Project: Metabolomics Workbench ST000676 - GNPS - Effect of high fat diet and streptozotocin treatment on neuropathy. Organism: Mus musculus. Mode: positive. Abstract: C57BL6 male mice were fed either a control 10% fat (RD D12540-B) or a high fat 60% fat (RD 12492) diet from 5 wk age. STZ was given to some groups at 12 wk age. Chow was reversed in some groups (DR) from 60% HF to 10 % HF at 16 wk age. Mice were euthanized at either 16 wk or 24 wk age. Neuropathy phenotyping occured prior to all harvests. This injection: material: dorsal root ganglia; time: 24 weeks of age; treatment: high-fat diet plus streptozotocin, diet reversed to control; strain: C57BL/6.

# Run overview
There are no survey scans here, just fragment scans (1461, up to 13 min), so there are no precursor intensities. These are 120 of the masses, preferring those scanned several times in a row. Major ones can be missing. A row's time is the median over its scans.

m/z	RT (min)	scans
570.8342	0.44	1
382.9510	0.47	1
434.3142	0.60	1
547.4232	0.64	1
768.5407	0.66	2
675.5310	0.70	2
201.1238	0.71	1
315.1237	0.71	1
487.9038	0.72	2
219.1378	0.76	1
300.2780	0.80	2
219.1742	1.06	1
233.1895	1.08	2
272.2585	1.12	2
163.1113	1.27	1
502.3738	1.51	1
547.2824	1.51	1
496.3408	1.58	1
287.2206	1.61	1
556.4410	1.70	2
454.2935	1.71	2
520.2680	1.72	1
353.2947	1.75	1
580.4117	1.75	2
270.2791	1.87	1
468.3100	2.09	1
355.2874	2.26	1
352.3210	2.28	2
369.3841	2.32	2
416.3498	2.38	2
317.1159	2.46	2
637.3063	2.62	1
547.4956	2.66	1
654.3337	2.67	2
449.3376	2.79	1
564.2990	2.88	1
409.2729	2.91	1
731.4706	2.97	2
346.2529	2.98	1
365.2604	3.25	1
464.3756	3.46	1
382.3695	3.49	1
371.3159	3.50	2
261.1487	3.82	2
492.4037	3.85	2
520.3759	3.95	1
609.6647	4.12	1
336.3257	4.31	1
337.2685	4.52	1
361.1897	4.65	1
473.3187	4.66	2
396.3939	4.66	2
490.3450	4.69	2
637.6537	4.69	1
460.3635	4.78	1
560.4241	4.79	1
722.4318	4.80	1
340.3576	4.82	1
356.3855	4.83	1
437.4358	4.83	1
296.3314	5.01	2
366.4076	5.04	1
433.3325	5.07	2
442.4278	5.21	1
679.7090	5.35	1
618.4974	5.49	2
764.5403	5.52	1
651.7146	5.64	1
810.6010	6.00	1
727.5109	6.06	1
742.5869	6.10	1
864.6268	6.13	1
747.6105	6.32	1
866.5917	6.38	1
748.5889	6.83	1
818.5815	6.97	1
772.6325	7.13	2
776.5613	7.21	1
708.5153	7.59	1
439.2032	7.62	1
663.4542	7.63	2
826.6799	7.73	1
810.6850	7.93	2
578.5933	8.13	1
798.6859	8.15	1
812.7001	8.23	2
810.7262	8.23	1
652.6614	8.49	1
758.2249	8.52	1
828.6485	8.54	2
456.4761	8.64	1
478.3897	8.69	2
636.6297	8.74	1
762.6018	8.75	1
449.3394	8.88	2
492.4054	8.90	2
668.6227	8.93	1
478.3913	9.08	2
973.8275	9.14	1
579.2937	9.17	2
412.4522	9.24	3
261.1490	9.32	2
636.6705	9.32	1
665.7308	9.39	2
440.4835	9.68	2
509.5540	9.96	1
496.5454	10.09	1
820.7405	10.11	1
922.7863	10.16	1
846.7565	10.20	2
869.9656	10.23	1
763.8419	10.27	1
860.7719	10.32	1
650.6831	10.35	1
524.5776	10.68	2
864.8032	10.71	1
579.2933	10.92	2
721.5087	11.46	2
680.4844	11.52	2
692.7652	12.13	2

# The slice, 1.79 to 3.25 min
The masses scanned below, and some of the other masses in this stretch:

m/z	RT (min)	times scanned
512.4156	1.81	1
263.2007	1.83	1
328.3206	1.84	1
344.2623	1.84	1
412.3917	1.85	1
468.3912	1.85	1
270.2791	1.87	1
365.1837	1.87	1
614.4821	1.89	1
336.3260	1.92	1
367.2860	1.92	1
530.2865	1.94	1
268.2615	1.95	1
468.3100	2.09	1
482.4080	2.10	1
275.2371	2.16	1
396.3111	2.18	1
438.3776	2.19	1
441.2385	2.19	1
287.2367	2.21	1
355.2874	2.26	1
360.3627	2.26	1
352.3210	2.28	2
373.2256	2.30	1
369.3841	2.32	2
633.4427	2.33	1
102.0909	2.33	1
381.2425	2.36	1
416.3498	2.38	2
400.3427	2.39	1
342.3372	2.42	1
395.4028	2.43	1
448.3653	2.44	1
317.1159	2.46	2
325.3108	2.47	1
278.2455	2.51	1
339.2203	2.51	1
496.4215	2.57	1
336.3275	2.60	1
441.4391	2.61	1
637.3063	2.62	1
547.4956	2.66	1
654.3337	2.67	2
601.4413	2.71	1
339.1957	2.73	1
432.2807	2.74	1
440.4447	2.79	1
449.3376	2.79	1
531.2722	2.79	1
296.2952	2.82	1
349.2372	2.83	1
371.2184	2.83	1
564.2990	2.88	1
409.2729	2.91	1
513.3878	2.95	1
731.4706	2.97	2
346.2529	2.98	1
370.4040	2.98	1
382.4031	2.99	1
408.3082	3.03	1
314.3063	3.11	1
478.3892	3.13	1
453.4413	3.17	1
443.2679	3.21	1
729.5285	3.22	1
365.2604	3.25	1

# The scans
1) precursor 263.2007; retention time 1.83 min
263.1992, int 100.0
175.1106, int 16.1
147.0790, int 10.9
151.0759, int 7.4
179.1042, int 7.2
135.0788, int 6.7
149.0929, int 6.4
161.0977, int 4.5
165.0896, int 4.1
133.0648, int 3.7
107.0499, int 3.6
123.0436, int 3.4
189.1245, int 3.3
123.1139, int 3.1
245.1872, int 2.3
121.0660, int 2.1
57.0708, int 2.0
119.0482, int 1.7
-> Composition C17H27O2+; not identified further. A better scan would help confirm this.

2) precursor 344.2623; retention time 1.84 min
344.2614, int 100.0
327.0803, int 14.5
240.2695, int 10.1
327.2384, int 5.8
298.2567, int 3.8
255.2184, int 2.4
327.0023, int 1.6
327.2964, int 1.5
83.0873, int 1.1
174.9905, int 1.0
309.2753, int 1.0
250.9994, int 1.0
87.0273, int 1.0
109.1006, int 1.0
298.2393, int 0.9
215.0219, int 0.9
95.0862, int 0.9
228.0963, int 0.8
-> Likely formula C19H37NO2S ([M+H]+, ion C19H38NO2S+).

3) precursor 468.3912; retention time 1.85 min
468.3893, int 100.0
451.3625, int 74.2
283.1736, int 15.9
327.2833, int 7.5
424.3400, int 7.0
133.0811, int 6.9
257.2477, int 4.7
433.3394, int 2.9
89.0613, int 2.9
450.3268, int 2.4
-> Likely formula C24H50O7 ([M+NH4]+, ion C24H54NO7+). Estimated probability 0.91. Class: Organooxygen compounds. A better scan would help confirm this.
Assigned peaks:
  257.2477 C16H33O2+
  283.1736 C12H27O7+
  451.3625 C24H51O7+
  468.3893 C24H54NO7+ precursor
Chance of each structure for C24H50O7 [M+NH4]+:
  Hexaethylene glycol monododecyl ether, CCCCCCCCCCCCOCCOCCOCCOCCOCCOCCO, p=0.47
  none of these, p=0.53

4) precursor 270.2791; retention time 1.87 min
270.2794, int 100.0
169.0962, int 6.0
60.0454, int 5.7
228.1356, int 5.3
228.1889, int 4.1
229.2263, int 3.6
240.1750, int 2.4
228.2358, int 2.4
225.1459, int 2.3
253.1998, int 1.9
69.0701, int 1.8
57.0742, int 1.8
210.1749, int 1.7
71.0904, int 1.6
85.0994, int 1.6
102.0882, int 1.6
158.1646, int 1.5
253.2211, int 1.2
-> Best ion formula, uncertain: C17H36NO+. A better scan would help confirm this.

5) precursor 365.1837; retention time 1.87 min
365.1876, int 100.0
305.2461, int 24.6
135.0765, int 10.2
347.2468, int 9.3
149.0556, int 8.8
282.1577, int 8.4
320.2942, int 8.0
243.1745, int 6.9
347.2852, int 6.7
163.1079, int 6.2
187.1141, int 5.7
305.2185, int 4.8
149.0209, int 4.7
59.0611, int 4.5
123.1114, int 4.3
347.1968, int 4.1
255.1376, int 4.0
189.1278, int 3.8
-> Small ions: 59.0611 C2H7N2+. No confident formula. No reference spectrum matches.

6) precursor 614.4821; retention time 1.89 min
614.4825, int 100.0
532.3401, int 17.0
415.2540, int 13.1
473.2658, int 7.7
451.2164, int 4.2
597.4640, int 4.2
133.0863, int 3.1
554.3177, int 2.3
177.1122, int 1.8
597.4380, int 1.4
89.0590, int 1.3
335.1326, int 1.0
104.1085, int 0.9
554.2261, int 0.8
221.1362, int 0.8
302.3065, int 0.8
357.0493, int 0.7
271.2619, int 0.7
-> Best ion formula, uncertain: C31H68NO10+. A better scan would help confirm this.

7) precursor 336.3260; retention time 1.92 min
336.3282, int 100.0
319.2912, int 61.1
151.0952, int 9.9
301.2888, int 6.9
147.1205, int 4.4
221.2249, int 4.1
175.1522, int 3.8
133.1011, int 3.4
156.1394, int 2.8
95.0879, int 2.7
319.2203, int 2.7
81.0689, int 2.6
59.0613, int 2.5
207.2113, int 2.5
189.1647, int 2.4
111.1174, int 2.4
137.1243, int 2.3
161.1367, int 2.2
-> Losses from the precursor: H2O + NH3 to 301.2888. Small ions: 133.1011 C10H13+. No confident formula. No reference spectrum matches.

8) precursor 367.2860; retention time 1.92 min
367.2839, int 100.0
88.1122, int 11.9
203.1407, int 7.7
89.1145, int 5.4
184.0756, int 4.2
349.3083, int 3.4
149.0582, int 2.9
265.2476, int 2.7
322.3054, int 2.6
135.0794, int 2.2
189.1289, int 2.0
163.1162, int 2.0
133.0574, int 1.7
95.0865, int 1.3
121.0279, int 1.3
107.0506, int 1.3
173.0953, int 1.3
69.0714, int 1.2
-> Small ions: 88.1122 C5H14N+. No confident formula. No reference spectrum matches.

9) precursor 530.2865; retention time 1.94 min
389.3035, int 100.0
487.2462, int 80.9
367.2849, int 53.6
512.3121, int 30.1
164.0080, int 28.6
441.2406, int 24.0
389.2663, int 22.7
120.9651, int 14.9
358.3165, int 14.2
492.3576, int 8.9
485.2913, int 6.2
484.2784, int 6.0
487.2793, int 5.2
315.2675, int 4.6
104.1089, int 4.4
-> Likely formula C24H46NO8P ([M+Na]+, ion C24H46NNaO8P+). Estimated probability 0.80.
Assigned peaks:
  164.0080 C2H8NNaO4P+
  315.2675 C22H35O+
  367.2849 C22H39O4+
  389.2663 C22H38NaO4+
  389.3035 C23H42NaO3+
  441.2406 C23H38O6P+
  484.2784 C23H44NNaO6P+
  487.2793 C23H45NaO7P+

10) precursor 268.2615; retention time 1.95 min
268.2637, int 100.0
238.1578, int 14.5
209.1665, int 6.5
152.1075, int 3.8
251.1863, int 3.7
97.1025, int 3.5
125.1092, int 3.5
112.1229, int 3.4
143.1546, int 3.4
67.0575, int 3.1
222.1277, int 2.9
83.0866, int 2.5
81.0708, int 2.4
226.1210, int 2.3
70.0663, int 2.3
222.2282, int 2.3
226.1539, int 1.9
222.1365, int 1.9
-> No confident formula. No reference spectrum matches.

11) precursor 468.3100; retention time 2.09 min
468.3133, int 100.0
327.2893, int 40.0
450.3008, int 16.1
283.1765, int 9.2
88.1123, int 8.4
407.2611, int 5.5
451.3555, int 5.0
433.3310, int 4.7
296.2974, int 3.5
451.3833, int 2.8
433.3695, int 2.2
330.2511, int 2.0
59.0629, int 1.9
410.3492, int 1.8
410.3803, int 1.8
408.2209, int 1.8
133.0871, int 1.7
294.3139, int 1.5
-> Fragments are those of a lysophosphatidylethanolamine. Mass fits LPE 17:0, C22H46NO7P, as [M+H]+.
Assigned peaks:
  88.1123 C5H14N+
  327.2893 C20H39O3+
  468.3133 C22H47NO7P+ precursor

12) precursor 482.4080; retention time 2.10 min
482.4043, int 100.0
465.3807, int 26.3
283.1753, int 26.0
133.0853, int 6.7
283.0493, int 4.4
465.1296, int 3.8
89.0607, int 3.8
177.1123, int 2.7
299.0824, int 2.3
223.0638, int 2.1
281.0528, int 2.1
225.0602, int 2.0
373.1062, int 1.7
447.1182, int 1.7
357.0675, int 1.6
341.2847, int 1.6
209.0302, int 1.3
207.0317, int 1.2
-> Likely formula C25H52O7 ([M+NH4]+, ion C25H56NO7+). Estimated probability 0.89.
Assigned peaks:
  283.1753 C12H27O7+
  465.3807 C25H53O7+
  482.4043 C25H56NO7+ precursor
Chance of each structure for C25H52O7 [M+NH4]+:
  CCCCCCCCCCCCCOCCOCCOCCOCCOCCOCCO, p=0.22
  CCCCCCCCCCCC(C)OCCOCCOCCOCCOCCOCCO (in silico), p=0.10
  none of these, p=0.68

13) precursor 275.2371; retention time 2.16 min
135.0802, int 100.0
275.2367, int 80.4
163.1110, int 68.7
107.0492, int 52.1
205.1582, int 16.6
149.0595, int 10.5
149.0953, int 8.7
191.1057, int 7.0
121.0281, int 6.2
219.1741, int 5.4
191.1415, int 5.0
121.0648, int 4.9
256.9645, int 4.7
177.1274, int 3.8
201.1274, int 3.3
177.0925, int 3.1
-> Candidate ion formulas, none certain: C19H31O+ 0.76. Assuming C19H31O+: assigned ions: 219.1741 C15H23O+, 205.1582 C14H21O+, 163.1110 C11H15O+, 149.0953 C10H13O+, 135.0802 C9H11O+, 121.0648 C8H9O+, 107.0492 C7H7O+. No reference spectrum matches.

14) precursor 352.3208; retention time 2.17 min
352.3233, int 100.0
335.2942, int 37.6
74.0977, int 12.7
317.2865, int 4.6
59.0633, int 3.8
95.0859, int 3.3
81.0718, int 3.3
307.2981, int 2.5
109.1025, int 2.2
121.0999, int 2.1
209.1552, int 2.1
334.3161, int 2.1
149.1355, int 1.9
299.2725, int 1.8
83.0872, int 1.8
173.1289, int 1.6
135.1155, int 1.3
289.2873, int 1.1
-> Losses from the precursor: NH3 to 335.2942. Small ions: 95.0859 C7H11+. No confident formula. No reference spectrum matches.

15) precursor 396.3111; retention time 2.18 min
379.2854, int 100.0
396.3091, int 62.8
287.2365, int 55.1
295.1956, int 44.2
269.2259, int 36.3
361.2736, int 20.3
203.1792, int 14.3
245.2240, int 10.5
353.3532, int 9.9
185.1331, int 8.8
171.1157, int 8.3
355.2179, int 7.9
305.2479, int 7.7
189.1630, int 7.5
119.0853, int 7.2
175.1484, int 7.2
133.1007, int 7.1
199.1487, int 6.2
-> A weak lead: MG 20:4, C23H38O4, [M+NH4]+. Estimated probability 0.65.
Assigned peaks:
  119.0853 C9H11+
  133.1007 C10H13+
  171.1157 C13H15+
  175.1484 C13H19+
  185.1331 C14H17+
  189.1630 C14H21+
  199.1487 C15H19+
  203.1792 C15H23+
  269.2259 C20H29+
  287.2365 C20H31O+
  305.2479 C20H33O2+
  361.2736 C23H37O3+
  379.2854 C23H39O4+
  396.3091 C23H42NO4+ precursor

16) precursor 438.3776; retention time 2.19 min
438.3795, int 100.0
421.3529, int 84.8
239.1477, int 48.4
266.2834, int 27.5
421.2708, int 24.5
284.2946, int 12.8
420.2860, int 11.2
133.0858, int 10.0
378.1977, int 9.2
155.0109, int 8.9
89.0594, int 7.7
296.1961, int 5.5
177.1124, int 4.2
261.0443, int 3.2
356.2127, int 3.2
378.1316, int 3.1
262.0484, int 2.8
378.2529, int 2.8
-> Likely formula C23H48O6 ([M+NH4]+, ion C23H52NO6+). Estimated probability 0.84. Class: Organooxygen compounds. A better scan would help confirm this.
Assigned peaks:
  239.1477 C10H23O6+
  421.3529 C23H49O6+
  438.3795 C23H52NO6+ precursor

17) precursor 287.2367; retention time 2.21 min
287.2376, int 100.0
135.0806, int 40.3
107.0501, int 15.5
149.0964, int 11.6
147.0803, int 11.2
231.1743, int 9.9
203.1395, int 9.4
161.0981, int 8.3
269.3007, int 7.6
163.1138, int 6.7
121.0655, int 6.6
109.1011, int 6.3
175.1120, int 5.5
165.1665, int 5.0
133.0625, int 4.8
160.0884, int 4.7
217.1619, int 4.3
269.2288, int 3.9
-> Best ion formula, uncertain: C20H31O+. A better scan would help confirm this. Estimated probability 0.86.
Assigned peaks:
  109.1011 C8H13+
  121.0655 C8H9O+
  135.0806 C9H11O+
  147.0803 C10H11O+
  149.0964 C10H13O+
  160.0884 C11H12O+•
  175.1120 C12H15O+
  231.1743 C16H23O+
  287.2376 C20H31O+ precursor
Chance of each structure for C20H30O [M+H]+:
  14-Isopropylpodocarpa-8,11,13-trien-13-ol, CC(C)c1c(O)ccc2c1CCC1C(C)(C)CCCC21C, p=0.18
  Ferruginol, CC(C)c1cc2c(cc1O)C1(C)CCCC(C)(C)C1CC2, p=0.13
  11-oxomiltiradiene, CC(C)C1=CC(=O)C2=C(CCC3C(C)(C)CCCC23C)C1, p=0.03
  CCCc1c(O)ccc2c1CCC1C(C)(C)CCCC21C, p=0.03
  none of these, p=0.63

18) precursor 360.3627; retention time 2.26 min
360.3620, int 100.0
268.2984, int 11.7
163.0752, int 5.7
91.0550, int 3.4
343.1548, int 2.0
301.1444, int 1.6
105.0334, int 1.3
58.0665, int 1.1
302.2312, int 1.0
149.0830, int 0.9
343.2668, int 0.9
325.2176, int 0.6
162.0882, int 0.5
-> Cetalkonium, CCCCCCCCCCCCCCCC[N+](C)(C)Cc1ccccc1 or a close isomer (C25H46N, [M]+). Estimated probability 0.95.
Assigned peaks:
  91.0550 C7H7+
  268.2984 C18H38N+
  360.3620 C25H46N+ precursor

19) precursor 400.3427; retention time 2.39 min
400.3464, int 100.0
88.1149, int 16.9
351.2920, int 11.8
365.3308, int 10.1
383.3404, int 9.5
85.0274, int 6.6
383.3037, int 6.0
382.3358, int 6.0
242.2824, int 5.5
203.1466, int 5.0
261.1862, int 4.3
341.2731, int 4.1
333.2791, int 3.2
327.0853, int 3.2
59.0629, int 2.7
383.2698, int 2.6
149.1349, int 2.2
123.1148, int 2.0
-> Small ions: 85.0274 C4H5O2+. No confident formula. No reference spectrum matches.

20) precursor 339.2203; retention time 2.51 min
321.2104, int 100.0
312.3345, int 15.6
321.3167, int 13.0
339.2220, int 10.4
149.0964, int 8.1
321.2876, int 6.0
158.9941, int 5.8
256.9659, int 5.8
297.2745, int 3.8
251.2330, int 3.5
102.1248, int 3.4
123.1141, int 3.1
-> Small ions: 149.0964 C10H13O+. Candidate ion formulas, none certain: C16H35O5S+ 0.10; C18H32N2O2P+ 0.08. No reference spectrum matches.

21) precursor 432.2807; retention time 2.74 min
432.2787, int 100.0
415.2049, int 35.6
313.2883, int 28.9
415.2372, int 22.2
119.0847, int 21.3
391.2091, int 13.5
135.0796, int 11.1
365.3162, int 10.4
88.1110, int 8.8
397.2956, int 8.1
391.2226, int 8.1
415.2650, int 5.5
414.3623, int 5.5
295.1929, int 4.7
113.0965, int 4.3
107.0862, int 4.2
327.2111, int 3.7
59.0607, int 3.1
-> Best ion formula, uncertain: C18H42NO10+. This spectrum alone may not be enough to confirm it.

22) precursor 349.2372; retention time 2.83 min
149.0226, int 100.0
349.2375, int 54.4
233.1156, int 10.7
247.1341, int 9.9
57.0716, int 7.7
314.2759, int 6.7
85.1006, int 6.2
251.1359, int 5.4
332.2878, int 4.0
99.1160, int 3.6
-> Likely formula C21H32O4 ([M+H]+, ion C21H33O4+). Estimated probability 0.97. Class: Benzene and substituted derivatives.
Assigned peaks:
  85.1006 C6H13+
  149.0226 C8H5O3+
  233.1156 C14H17O3+
  247.1341 C15H19O3+
  349.2375 C21H33O4+ precursor

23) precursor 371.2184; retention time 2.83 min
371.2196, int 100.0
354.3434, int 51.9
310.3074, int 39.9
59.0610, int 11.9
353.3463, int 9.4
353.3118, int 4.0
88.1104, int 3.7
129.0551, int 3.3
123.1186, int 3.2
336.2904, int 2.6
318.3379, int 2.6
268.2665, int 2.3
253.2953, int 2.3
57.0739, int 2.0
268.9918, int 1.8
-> Comes out with scan 22, and together they fit one molecule, C21H32O4, as [M+H]+ there and [M+Na]+ here. That would make the ion C21H32NaO4+.

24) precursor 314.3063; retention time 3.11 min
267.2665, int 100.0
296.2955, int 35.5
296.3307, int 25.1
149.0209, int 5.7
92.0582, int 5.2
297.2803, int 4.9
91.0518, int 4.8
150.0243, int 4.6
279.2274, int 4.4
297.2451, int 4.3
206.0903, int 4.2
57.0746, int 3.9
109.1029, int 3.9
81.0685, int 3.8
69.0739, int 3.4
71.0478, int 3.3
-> Likely formula C19H39NO2 ([M+H]+, ion C19H40NO2+). Estimated probability 0.93.
Assigned peaks:
  267.2665 C18H35O+
  296.2955 C19H38NO+

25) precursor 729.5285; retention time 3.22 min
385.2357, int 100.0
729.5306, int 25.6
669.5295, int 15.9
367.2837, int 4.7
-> Candidate ion formulas, none certain: C42H74NaO8+ 0.20. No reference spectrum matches.

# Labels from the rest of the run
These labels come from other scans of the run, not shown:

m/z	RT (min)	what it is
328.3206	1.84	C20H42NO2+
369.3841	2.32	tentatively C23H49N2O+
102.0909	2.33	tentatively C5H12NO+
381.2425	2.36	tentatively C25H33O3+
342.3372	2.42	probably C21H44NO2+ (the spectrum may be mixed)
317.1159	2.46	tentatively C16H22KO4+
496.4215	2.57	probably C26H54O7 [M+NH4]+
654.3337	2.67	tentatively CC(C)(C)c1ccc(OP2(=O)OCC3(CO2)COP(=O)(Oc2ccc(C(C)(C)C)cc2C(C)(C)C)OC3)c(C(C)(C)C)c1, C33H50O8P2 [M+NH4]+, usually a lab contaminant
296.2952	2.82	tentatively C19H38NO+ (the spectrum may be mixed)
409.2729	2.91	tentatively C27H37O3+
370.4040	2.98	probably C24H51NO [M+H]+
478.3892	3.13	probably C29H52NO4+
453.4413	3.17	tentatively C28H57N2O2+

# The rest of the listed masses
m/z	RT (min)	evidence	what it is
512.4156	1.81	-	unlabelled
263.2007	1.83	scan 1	probably C17H27O2+
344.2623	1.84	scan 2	probably C19H37NO2S [M+H]+
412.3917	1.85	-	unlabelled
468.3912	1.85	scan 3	probably C24H50O7 [M+NH4]+
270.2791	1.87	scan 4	tentatively C17H36NO+
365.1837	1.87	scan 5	unlabelled
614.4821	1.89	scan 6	tentatively C31H68NO10+
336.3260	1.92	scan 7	unlabelled
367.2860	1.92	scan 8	unlabelled
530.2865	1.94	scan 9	probably C24H46NO8P [M+Na]+
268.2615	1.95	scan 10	unlabelled
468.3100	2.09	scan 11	LPE 17:0, C22H46NO7P [M+H]+
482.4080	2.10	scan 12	probably C25H52O7 [M+NH4]+
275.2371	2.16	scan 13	unlabelled
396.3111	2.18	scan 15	tentatively MG 20:4, C23H38O4 [M+NH4]+
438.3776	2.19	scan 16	probably C23H48O6 [M+NH4]+
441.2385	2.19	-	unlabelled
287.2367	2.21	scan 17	tentatively C20H31O+
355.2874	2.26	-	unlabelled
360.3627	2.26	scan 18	Cetalkonium or an isomer, C25H46N [M]+, usually a lab contaminant
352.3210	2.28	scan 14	unlabelled
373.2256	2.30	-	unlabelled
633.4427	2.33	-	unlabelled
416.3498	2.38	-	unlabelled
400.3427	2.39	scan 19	unlabelled
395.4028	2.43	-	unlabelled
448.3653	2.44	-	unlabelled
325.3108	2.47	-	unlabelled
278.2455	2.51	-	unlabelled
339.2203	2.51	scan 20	unlabelled
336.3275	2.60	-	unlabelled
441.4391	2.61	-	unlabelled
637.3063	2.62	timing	probably [M+H]+ of the molecule that gives 654.3337 (C33H50O8P2), usually a lab contaminant
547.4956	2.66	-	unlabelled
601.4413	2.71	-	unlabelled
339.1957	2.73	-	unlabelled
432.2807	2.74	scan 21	tentatively C18H42NO10+
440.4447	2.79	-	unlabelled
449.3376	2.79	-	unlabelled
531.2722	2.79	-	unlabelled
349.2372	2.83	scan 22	probably C21H32O4 [M+H]+
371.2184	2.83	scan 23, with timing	probably [M+Na]+ of the molecule that gives 349.2372 (C21H32O4)
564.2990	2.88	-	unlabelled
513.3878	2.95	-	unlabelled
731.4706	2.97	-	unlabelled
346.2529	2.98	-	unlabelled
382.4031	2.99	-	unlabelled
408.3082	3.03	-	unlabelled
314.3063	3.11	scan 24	probably C19H39NO2 [M+H]+
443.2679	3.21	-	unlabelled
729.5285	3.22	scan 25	unlabelled
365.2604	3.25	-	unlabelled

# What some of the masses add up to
- At 2.67 min, 2 masses probably come from one molecule, tentatively CC(C)(C)c1ccc(OP2(=O)OCC3(CO2)COP(=O)(Oc2ccc(C(C)(C)C)cc2C(C)(C)C)OC3)c(C(C)(C)C)c1 (C33H50O8P2), usually a lab contaminant: 654.3337 [M+NH4]+ and 637.3063 [M+H]+.
- At 2.83 min, 2 masses probably come from one molecule, C21H32O4: 349.2372 [M+H]+ and 371.2184 [M+Na]+.